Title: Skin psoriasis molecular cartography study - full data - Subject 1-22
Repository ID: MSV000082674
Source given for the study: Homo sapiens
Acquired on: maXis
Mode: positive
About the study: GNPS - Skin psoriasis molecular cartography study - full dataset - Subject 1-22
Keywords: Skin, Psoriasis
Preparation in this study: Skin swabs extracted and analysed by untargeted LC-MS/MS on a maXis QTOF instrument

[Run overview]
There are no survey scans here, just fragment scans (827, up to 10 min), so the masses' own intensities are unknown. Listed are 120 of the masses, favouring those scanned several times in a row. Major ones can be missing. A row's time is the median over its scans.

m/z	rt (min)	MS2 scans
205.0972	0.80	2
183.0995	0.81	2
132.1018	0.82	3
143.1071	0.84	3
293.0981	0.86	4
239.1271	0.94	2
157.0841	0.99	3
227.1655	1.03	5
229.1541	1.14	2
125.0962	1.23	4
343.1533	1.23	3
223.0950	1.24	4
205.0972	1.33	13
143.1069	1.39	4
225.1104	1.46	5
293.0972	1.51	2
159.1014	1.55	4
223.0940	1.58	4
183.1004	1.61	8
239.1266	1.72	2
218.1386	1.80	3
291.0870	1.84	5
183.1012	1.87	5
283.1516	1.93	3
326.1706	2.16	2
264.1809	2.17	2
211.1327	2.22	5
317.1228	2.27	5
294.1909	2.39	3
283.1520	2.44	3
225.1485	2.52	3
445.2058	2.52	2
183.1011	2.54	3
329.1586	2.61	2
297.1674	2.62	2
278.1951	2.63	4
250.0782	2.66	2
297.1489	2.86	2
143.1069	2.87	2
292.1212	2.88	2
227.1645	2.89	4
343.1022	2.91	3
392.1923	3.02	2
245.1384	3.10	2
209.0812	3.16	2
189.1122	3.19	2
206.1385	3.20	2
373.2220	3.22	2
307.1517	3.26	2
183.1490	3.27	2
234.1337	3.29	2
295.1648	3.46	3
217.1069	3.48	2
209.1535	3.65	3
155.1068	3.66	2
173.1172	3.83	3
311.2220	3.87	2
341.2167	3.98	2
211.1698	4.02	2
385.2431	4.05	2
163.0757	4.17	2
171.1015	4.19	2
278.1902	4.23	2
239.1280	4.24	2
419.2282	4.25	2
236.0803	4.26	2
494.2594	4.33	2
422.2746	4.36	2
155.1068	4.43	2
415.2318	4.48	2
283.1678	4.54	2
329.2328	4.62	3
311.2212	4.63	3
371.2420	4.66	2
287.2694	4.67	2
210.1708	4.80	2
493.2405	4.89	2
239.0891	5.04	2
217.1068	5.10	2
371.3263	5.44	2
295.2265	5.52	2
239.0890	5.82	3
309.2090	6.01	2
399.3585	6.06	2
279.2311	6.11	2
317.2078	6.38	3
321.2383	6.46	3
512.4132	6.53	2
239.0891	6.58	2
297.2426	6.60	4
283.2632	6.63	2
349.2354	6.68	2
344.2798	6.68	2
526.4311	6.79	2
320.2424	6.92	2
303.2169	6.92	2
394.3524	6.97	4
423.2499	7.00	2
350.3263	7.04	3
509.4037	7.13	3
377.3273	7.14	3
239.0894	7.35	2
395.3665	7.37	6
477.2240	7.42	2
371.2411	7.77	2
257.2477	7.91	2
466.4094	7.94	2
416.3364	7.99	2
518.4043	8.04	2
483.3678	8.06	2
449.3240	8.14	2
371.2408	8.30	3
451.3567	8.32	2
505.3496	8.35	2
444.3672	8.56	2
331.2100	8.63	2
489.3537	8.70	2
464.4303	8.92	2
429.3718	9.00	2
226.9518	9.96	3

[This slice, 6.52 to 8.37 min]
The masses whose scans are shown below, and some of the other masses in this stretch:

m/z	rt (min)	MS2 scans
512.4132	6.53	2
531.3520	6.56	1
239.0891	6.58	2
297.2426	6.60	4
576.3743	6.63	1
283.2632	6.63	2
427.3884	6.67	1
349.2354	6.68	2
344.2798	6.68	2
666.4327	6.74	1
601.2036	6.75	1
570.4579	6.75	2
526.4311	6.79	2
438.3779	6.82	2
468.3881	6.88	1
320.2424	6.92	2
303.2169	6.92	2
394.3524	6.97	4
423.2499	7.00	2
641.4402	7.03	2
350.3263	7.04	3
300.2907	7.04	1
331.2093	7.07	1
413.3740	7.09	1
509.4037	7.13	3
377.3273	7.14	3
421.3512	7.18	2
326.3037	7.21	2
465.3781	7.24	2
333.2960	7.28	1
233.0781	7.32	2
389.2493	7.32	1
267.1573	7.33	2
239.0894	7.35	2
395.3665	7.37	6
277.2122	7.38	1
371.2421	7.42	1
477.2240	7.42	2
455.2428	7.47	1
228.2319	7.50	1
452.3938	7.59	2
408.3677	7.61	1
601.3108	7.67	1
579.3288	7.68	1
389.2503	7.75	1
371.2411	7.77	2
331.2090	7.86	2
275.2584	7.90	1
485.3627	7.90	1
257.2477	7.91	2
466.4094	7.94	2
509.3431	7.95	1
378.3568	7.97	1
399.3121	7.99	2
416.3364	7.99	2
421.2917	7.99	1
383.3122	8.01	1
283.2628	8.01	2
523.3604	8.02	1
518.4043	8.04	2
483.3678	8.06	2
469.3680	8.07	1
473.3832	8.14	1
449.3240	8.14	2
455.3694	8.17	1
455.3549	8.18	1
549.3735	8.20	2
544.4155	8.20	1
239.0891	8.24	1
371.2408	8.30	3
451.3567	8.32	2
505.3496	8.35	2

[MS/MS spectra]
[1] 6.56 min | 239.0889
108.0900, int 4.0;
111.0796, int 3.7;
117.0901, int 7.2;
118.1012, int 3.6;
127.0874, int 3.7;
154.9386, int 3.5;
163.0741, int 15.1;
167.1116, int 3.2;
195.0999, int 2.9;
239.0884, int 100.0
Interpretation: Losses from the precursor: CO2 to 195.0999.

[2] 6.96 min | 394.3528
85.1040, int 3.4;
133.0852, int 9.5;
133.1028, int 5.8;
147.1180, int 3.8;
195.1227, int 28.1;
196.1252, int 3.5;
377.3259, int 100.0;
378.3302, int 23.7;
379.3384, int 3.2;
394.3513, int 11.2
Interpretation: Best ion formula, uncertain: C21H48NO5+. Estimated probability 0.83. Likely class: Organooxygen compounds. This scan alone may not settle the call.
Fragment ions: 195.1227 C8H19O5+; 377.3259 C21H45O5+ (NH3 lost); 394.3513 precursor

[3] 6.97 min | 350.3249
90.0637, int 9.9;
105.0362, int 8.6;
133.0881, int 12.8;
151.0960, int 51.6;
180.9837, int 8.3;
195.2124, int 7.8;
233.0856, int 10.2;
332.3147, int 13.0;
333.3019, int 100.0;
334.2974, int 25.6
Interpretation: Best ion formula, uncertain: C19H44NO4+. Estimated probability 0.58.
Fragment ions: 151.0960 C6H15O4+; 332.3147 C19H42NO3+ (H2O lost); 333.3019 C19H41O4+ (NH3 lost); 334.2974 C18H40NO4+ (CH4 lost)

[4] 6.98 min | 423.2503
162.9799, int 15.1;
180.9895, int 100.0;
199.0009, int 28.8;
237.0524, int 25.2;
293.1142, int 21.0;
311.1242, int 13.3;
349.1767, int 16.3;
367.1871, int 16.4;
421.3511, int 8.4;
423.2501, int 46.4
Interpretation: Likely dibutyl 2-dibutoxyphosphorylbutanedioate, CCCCOC(=O)CC(C(=O)OCCCC)P(=O)(OCCCC)OCCCC (C20H39O7P, [M+H]+). Estimated probability 0.75.
Fragment ions: 162.9799 C4H4O5P+; 180.9895 C4H6O6P+; 237.0524 C8H14O6P+; 293.1142 C12H22O6P+; 311.1242 C12H24O7P+; 349.1767 C16H30O6P+ (C4H10O lost); 367.1871 C16H32O7P+ (C4H8 lost); 423.2501 precursor
Chance of each structure for C20H39O7P [M+H]+: 75% dibutyl 2-dibutoxyphosphorylbutanedioate, CCCCOC(=O)CC(C(=O)OCCCC)P(=O)(OCCCC)OCCCC; 25% not listed

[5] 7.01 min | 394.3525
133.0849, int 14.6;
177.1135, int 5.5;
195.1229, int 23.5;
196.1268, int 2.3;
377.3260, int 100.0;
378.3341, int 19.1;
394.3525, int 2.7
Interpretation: Likely formula C21H44O5 ([M+NH4]+, ion C21H48NO5+). Estimated probability 0.90. Likely class: Organooxygen compounds.
Fragment ions: 195.1229 C8H19O5+; 377.3260 C21H45O5+ (NH3 lost); 394.3525 precursor
Chance of each structure for C21H44O5 [M+NH4]+: 25% 2-[2-[2-(2-tridecoxyethoxy)ethoxy]ethoxy]ethanol, CCCCCCCCCCCCCOCCOCCOCCOCCO; 3% 2-[2-[2-[2-(11-methyldodecoxy)ethoxy]ethoxy]ethoxy]ethanol, CC(C)CCCCCCCCCCOCCOCCOCCOCCO; 72% not listed

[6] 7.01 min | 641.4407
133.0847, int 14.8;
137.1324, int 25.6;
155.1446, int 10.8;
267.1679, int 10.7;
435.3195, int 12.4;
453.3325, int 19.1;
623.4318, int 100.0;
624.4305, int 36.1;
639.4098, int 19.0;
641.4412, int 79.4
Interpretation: Best ion formula, uncertain: C39H61O7+. Estimated probability 0.58.
Fragment ions: 137.1324 C10H17+; 453.3325 C30H45O3+; 623.4318 C39H59O6+ (H2O lost); 641.4412 precursor

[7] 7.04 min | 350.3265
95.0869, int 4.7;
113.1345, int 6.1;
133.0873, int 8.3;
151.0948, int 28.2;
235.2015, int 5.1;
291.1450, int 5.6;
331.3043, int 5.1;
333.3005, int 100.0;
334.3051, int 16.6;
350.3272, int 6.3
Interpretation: Tentatively 2-[2-(2-tridecoxyethoxy)ethoxy]ethanol, CCCCCCCCCCCCCOCCOCCOCCO or a related isomer (C19H40O4, [M+NH4]+). This scan alone may not settle the call. Estimated probability 0.58.
Fragment ions: 333.3005 C19H41O4+ (NH3 lost); 350.3272 precursor

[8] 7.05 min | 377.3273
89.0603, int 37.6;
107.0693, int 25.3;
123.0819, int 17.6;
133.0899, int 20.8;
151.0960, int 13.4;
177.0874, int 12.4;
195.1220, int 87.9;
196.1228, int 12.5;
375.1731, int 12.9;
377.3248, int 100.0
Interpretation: Likely formula C21H44O5 ([M+H]+, ion C21H45O5+). This scan alone may not settle the call. Estimated probability 0.89.
Fragment ions: 107.0693 C4H11O3+; 151.0960 C6H15O4+; 195.1220 C8H19O5+; 377.3248 precursor
Chance of each structure for C21H44O5 [M+H]+: 31% 2-[2-[2-(2-tridecoxyethoxy)ethoxy]ethoxy]ethanol, CCCCCCCCCCCCCOCCOCCOCCOCCO; 5% 2-[2-[2-(2-tridecan-6-yloxyethoxy)ethoxy]ethoxy]ethanol, CCCCCCCC(CCCCC)OCCOCCOCCOCCO; 5% 2-[2-[2-(2-tridecan-5-yloxyethoxy)ethoxy]ethoxy]ethanol, CCCCCCCCC(CCCC)OCCOCCOCCOCCO; 4% 2-[2-[2-(2-tridecan-7-yloxyethoxy)ethoxy]ethoxy]ethanol, CCCCCCC(CCCCCC)OCCOCCOCCOCCO; 3% 1-[2-[2-[2-(2-pentoxyethoxy)ethoxy]ethoxy]ethoxy]octane, CCCCCCCCOCCOCCOCCOCCOCCCCC; 52% not listed

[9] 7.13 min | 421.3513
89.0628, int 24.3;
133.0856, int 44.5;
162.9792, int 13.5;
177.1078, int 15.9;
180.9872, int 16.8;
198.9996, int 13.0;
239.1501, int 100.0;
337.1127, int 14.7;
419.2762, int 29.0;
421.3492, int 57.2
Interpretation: Best ion formula, uncertain: C23H49O6+. Estimated probability 0.60.
Fragment ions: 239.1501 C10H23O6+; 421.3492 precursor

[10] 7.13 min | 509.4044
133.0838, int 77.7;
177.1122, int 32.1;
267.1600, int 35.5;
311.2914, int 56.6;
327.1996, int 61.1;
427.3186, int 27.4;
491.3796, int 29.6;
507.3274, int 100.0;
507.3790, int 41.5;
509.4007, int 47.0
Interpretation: Best ion formula, uncertain: C27H57O8+. This scan alone may not settle the call. Much of the strong signal is not assigned to this ion.

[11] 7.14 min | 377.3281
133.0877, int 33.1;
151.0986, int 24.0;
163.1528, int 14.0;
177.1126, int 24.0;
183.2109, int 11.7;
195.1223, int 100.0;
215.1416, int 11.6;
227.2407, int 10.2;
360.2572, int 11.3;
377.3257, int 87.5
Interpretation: Likely formula C21H44O5 ([M+H]+, ion C21H45O5+). This scan alone may not settle the call. Estimated probability 0.84.
Fragment ions: 183.2109 C13H27+; 195.1223 C8H19O5+; 377.3257 precursor

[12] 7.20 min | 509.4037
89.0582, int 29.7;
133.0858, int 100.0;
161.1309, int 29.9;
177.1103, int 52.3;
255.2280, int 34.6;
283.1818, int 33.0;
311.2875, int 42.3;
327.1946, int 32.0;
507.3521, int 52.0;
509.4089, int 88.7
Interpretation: Unassigned.

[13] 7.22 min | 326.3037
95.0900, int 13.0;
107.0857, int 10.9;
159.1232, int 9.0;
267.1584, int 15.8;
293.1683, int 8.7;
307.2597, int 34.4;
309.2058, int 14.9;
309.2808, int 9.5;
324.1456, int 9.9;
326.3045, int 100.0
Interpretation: Best ion formula, uncertain: C20H40NO2+.

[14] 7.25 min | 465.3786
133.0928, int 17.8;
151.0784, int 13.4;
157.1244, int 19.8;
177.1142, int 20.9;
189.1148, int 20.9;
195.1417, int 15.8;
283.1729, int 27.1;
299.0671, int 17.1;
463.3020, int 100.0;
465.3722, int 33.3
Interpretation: Best ion formula, uncertain: C25H53O7+. This scan alone may not settle the call. Much of the strong signal is not assigned to this ion.

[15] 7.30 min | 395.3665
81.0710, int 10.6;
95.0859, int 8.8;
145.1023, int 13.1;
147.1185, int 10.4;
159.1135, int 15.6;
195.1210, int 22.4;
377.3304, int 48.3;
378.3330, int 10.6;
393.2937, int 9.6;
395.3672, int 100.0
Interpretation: Best ion formula, uncertain: C29H47+. This scan alone may not settle the call.

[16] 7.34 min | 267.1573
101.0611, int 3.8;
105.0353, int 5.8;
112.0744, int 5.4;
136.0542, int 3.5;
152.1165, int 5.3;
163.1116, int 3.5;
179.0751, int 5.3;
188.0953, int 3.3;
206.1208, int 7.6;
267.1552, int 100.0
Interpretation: Best ion formula, uncertain: C13H24NaO4+. This scan alone may not settle the call.

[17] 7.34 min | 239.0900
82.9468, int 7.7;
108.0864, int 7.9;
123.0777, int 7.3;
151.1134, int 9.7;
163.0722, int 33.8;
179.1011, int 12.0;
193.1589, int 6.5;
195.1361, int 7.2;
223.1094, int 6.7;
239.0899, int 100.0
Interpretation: Best ion formula, uncertain: C10H16NaO5+. This scan alone may not settle the call.

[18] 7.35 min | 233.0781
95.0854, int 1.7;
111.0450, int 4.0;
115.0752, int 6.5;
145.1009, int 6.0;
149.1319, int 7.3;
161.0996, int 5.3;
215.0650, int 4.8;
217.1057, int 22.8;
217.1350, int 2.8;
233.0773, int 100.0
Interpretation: Low-mass fragments fit 111.0450 C6H7O2+, 95.0854 C7H11+.

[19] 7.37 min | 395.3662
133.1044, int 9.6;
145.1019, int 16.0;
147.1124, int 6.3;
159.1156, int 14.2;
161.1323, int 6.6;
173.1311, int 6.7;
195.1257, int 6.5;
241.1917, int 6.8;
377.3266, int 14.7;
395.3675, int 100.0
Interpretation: Best ion formula, uncertain: C29H47+. This scan alone may not settle the call.

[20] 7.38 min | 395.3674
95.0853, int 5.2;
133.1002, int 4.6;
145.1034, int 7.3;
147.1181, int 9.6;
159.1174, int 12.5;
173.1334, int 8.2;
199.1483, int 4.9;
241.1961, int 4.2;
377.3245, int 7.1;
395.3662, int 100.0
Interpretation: Best ion formula, uncertain: C29H47+. This scan alone may not settle the call.

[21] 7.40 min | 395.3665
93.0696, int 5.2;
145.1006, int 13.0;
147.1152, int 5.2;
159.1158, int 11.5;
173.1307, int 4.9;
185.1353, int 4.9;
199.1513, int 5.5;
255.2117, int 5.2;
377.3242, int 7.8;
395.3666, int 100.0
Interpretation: Best ion formula, uncertain: C29H47+.

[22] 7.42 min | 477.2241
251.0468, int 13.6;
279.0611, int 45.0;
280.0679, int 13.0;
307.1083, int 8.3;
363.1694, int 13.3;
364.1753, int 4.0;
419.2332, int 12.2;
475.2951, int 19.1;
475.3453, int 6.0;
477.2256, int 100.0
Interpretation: Tentatively CC(C)C(=O)OCC(C)(C)C(OC(=O)c1ccccc1C(=O)OCc1ccccc1)C(C)C or a related isomer (C27H34O6, [M+Na]+). Estimated probability 0.50. Likely class: Benzene and substituted derivatives. This scan alone may not settle the call.
Fragment ions: 279.0611 C15H12NaO4+; 477.2256 precursor

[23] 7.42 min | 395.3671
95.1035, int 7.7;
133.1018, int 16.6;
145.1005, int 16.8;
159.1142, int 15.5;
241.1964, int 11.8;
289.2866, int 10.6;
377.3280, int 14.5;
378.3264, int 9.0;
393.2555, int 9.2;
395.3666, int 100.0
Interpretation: Best ion formula, uncertain: C29H47+.

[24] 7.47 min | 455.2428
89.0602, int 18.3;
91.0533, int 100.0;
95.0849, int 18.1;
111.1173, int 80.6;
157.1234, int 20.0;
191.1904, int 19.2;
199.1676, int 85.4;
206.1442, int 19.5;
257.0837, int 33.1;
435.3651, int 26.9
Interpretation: Elutes with scan 22, and the two masses fit one molecule, C27H34O6, as [M+Na]+ there and [M+H]+ here. So this ion is probably C27H35O6+.
Fragment ions: 91.0533 C7H7+; 95.0849 C7H11+; 111.1173 C8H15+; 157.1234 C9H17O2+; 199.1676 C12H23O2+
Chance of each structure for C27H34O6 [M+H]+: 29% CC(C)C(=O)OCC(C)(C)C(OC(=O)c1ccccc1C(=O)OCc1ccccc1)C(C)C; 11% CCC(OC(=O)c1ccccc1C(=O)OCc1ccccc1)C(C)C(C)(C)OC(=O)C(C)C; 8% CCC(OC(=O)C(C)C)C(C)C(C)(C)OC(=O)c1ccccc1C(=O)OCc1ccccc1; 5% CC(C)C(=O)OCC(C)(C)C(OC(=O)c1ccc(C(=O)OCc2ccccc2)cc1)C(C)C; 4% CCCC(=O)OCC(C)(C)C(OC(=O)c1ccccc1C(=O)OCc1ccccc1)C(C)C; 43% not listed

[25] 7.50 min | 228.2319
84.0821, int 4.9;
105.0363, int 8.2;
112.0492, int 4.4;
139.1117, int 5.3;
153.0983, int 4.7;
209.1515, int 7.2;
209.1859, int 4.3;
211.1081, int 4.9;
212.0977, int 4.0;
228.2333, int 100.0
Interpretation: Best ion formula, uncertain: C14H30NO+. This scan alone may not settle the call.

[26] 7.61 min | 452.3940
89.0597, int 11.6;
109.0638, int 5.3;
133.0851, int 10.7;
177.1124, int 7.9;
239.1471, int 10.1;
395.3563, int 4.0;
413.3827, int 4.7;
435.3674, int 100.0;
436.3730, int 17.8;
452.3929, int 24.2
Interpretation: Tentatively CCCCCCCCCCCCCCOCCOCCOCCOCCOCCO or a related isomer (C24H50O6, [M+NH4]+). Estimated probability 0.62. Likely class: Organooxygen compounds.
Fragment ions: 109.0638 C7H9O+; 239.1471 C10H23O6+; 435.3674 C24H51O6+ (NH3 lost); 452.3929 precursor

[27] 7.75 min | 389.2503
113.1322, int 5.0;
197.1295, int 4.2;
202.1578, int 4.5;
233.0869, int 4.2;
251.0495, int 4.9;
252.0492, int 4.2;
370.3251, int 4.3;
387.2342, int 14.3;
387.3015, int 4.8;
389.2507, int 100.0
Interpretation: Low-mass fragments fit 113.1322 C8H17+.

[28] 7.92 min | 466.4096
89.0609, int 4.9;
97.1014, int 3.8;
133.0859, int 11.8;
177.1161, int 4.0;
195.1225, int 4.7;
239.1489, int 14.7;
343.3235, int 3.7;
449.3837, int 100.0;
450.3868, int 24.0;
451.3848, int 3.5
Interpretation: Tentatively CCCCCCCCCCCCCCCOCCOCCOCCOCCOCCO or a related isomer (C25H52O6, [M+NH4]+). Estimated probability 0.56. Likely class: Organooxygen compounds.
Fragment ions: 195.1225 C8H19O5+; 239.1489 C10H23O6+; 449.3837 C25H53O6+ (NH3 lost)

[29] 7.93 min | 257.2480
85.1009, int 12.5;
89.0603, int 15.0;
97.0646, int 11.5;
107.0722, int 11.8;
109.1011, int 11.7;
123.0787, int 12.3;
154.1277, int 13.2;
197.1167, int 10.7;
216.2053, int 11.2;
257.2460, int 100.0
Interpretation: Tentatively Palmitic acid, CCCCCCCCCCCCCCCC(=O)O or a related isomer (C16H32O2, [M+H]+).

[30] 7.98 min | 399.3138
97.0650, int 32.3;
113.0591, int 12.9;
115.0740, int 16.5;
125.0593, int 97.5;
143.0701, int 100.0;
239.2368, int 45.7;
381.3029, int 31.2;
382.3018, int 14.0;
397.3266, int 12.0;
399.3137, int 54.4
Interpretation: Likely formula C23H42O5 ([M+H]+, ion C23H43O5+). Estimated probability 0.80.
Fragment ions: 97.0650 C6H9O+; 113.0591 C6H9O2+; 115.0740 C6H11O2+; 125.0593 C7H9O2+; 143.0701 C7H11O3+; 239.2368 C16H31O+; 399.3137 precursor

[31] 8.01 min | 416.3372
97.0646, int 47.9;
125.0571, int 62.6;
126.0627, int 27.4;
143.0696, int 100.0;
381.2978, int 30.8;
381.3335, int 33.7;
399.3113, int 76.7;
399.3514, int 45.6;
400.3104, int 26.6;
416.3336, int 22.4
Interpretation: Appears at about the same time as scan 30, and together they fit one molecule, C23H42O5, as [M+H]+ there and [M+NH4]+ here. So this ion is probably C23H46NO5+.

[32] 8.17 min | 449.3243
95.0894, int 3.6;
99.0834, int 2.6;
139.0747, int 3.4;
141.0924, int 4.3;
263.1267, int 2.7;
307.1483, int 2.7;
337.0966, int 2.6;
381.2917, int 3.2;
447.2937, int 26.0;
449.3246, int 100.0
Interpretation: Best ion formula, uncertain: C25H46NaO5+. This ion alone may not settle the call.

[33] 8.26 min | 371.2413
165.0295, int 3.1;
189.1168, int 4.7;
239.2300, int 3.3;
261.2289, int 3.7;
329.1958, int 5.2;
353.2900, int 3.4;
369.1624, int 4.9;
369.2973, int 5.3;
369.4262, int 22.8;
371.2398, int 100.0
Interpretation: Losses from the precursor: C3H6 to 329.1958.

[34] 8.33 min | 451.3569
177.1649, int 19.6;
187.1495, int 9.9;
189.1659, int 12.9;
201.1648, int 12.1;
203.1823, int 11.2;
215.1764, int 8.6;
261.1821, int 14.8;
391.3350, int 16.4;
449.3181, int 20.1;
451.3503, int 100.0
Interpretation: Losses from the precursor: C2H4O2 to 391.3350.

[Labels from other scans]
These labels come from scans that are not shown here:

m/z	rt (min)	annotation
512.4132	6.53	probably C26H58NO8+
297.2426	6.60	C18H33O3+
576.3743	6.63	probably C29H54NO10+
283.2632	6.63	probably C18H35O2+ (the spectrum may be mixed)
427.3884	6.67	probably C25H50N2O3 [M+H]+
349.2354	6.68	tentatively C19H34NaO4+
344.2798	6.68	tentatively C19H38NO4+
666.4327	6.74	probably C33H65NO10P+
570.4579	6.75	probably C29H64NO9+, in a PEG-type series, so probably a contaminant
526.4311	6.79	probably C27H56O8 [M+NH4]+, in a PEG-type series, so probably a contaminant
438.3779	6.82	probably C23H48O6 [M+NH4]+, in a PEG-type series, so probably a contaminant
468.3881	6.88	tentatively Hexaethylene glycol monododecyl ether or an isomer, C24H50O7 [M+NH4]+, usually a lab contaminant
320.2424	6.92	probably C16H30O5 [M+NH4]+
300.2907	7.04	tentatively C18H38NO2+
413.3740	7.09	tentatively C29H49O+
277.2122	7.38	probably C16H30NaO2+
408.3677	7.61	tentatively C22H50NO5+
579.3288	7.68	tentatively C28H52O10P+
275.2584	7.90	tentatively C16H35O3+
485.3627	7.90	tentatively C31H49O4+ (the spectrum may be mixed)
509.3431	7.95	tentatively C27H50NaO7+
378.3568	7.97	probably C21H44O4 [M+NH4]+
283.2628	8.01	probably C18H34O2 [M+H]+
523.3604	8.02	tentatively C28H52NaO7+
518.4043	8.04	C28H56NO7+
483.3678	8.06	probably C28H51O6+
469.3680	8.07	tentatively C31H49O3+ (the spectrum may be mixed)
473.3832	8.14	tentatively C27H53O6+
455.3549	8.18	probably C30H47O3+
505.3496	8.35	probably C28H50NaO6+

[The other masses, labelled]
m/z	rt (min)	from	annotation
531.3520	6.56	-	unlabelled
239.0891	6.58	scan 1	unlabelled
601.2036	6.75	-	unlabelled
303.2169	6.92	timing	probably [M+H]+ of the molecule that gives 320.2424 (C16H30O5)
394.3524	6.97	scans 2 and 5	probably C21H44O5 [M+NH4]+, in a PEG-type series, so probably a contaminant
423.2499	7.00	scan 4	likely dibutyl 2-dibutoxyphosphorylbutanedioate, C20H39O7P [M+H]+, usually a lab contaminant
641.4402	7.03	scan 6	tentatively C39H61O7+
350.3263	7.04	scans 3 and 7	tentatively 2-[2-(2-tridecoxyethoxy)ethoxy]ethanol or an isomer, C19H40O4 [M+NH4]+, usually a lab contaminant
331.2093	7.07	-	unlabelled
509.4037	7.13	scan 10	tentatively C27H57O8+ (the spectrum may be mixed)
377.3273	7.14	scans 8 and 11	probably C21H44O5 [M+H]+
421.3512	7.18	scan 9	tentatively C23H49O6+
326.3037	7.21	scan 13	tentatively C20H40NO2+
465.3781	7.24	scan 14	tentatively C25H53O7+ (the spectrum may be mixed)
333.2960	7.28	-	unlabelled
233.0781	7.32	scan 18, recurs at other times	unlabelled (perhaps background, or a peak's tail)
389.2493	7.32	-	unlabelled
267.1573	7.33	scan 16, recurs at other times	tentatively C13H24NaO4+ (perhaps background, or a peak's tail)
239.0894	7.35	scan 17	tentatively C10H16NaO5+
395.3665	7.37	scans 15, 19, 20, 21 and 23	tentatively C29H47+
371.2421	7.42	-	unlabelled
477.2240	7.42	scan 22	tentatively CC(C)C(=O)OCC(C)(C)C(OC(=O)c1ccccc1C(=O)OCc1ccccc1)C(C)C or an isomer, C27H34O6 [M+Na]+, usually a lab contaminant
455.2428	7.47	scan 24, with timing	probably [M+H]+ of the molecule that gives 477.2240 (C27H34O6), usually a lab contaminant
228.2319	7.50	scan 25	tentatively C14H30NO+
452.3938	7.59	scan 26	tentatively CCCCCCCCCCCCCCOCCOCCOCCOCCOCCO or an isomer, C24H50O6 [M+NH4]+, usually a lab contaminant
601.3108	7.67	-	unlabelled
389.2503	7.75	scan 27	unlabelled
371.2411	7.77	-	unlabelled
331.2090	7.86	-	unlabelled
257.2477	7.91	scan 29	tentatively Palmitic acid or an isomer, C16H32O2 [M+H]+
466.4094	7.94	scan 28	tentatively CCCCCCCCCCCCCCCOCCOCCOCCOCCOCCO or an isomer, C25H52O6 [M+NH4]+, usually a lab contaminant
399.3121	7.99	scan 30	probably C23H42O5 [M+H]+
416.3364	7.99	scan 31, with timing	probably [M+NH4]+ of the molecule that gives 399.3121 (C23H42O5)
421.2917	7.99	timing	probably [M+Na]+ of the molecule that gives 399.3121 (C23H42O5)
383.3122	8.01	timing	probably [M+Na]+ of the molecule that gives 378.3568 (C21H44O4)
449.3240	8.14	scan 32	tentatively C25H46NaO5+
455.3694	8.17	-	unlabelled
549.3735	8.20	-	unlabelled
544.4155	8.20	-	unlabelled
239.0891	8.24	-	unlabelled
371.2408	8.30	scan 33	unlabelled
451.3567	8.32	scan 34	unlabelled

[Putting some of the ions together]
- At 6.92 min, 2 masses probably come from one molecule, C16H30O5: 320.2424 [M+NH4]+ and 303.2169 [M+H]+.
- At 7.42 min, 2 masses probably come from one molecule, tentatively CC(C)C(=O)OCC(C)(C)C(OC(=O)c1ccccc1C(=O)OCc1ccccc1)C(C)C or an isomer (C27H34O6), usually a lab contaminant: 477.2240 [M+Na]+ and 455.2428 [M+H]+.
- At 7.97 min, 2 masses probably come from one molecule, C21H44O4: 378.3568 [M+NH4]+ and 383.3122 [M+Na]+.
- At 7.99 min, 3 masses probably come from one molecule, C23H42O5: 399.3121 [M+H]+, 421.2917 [M+Na]+ and 416.3364 [M+NH4]+.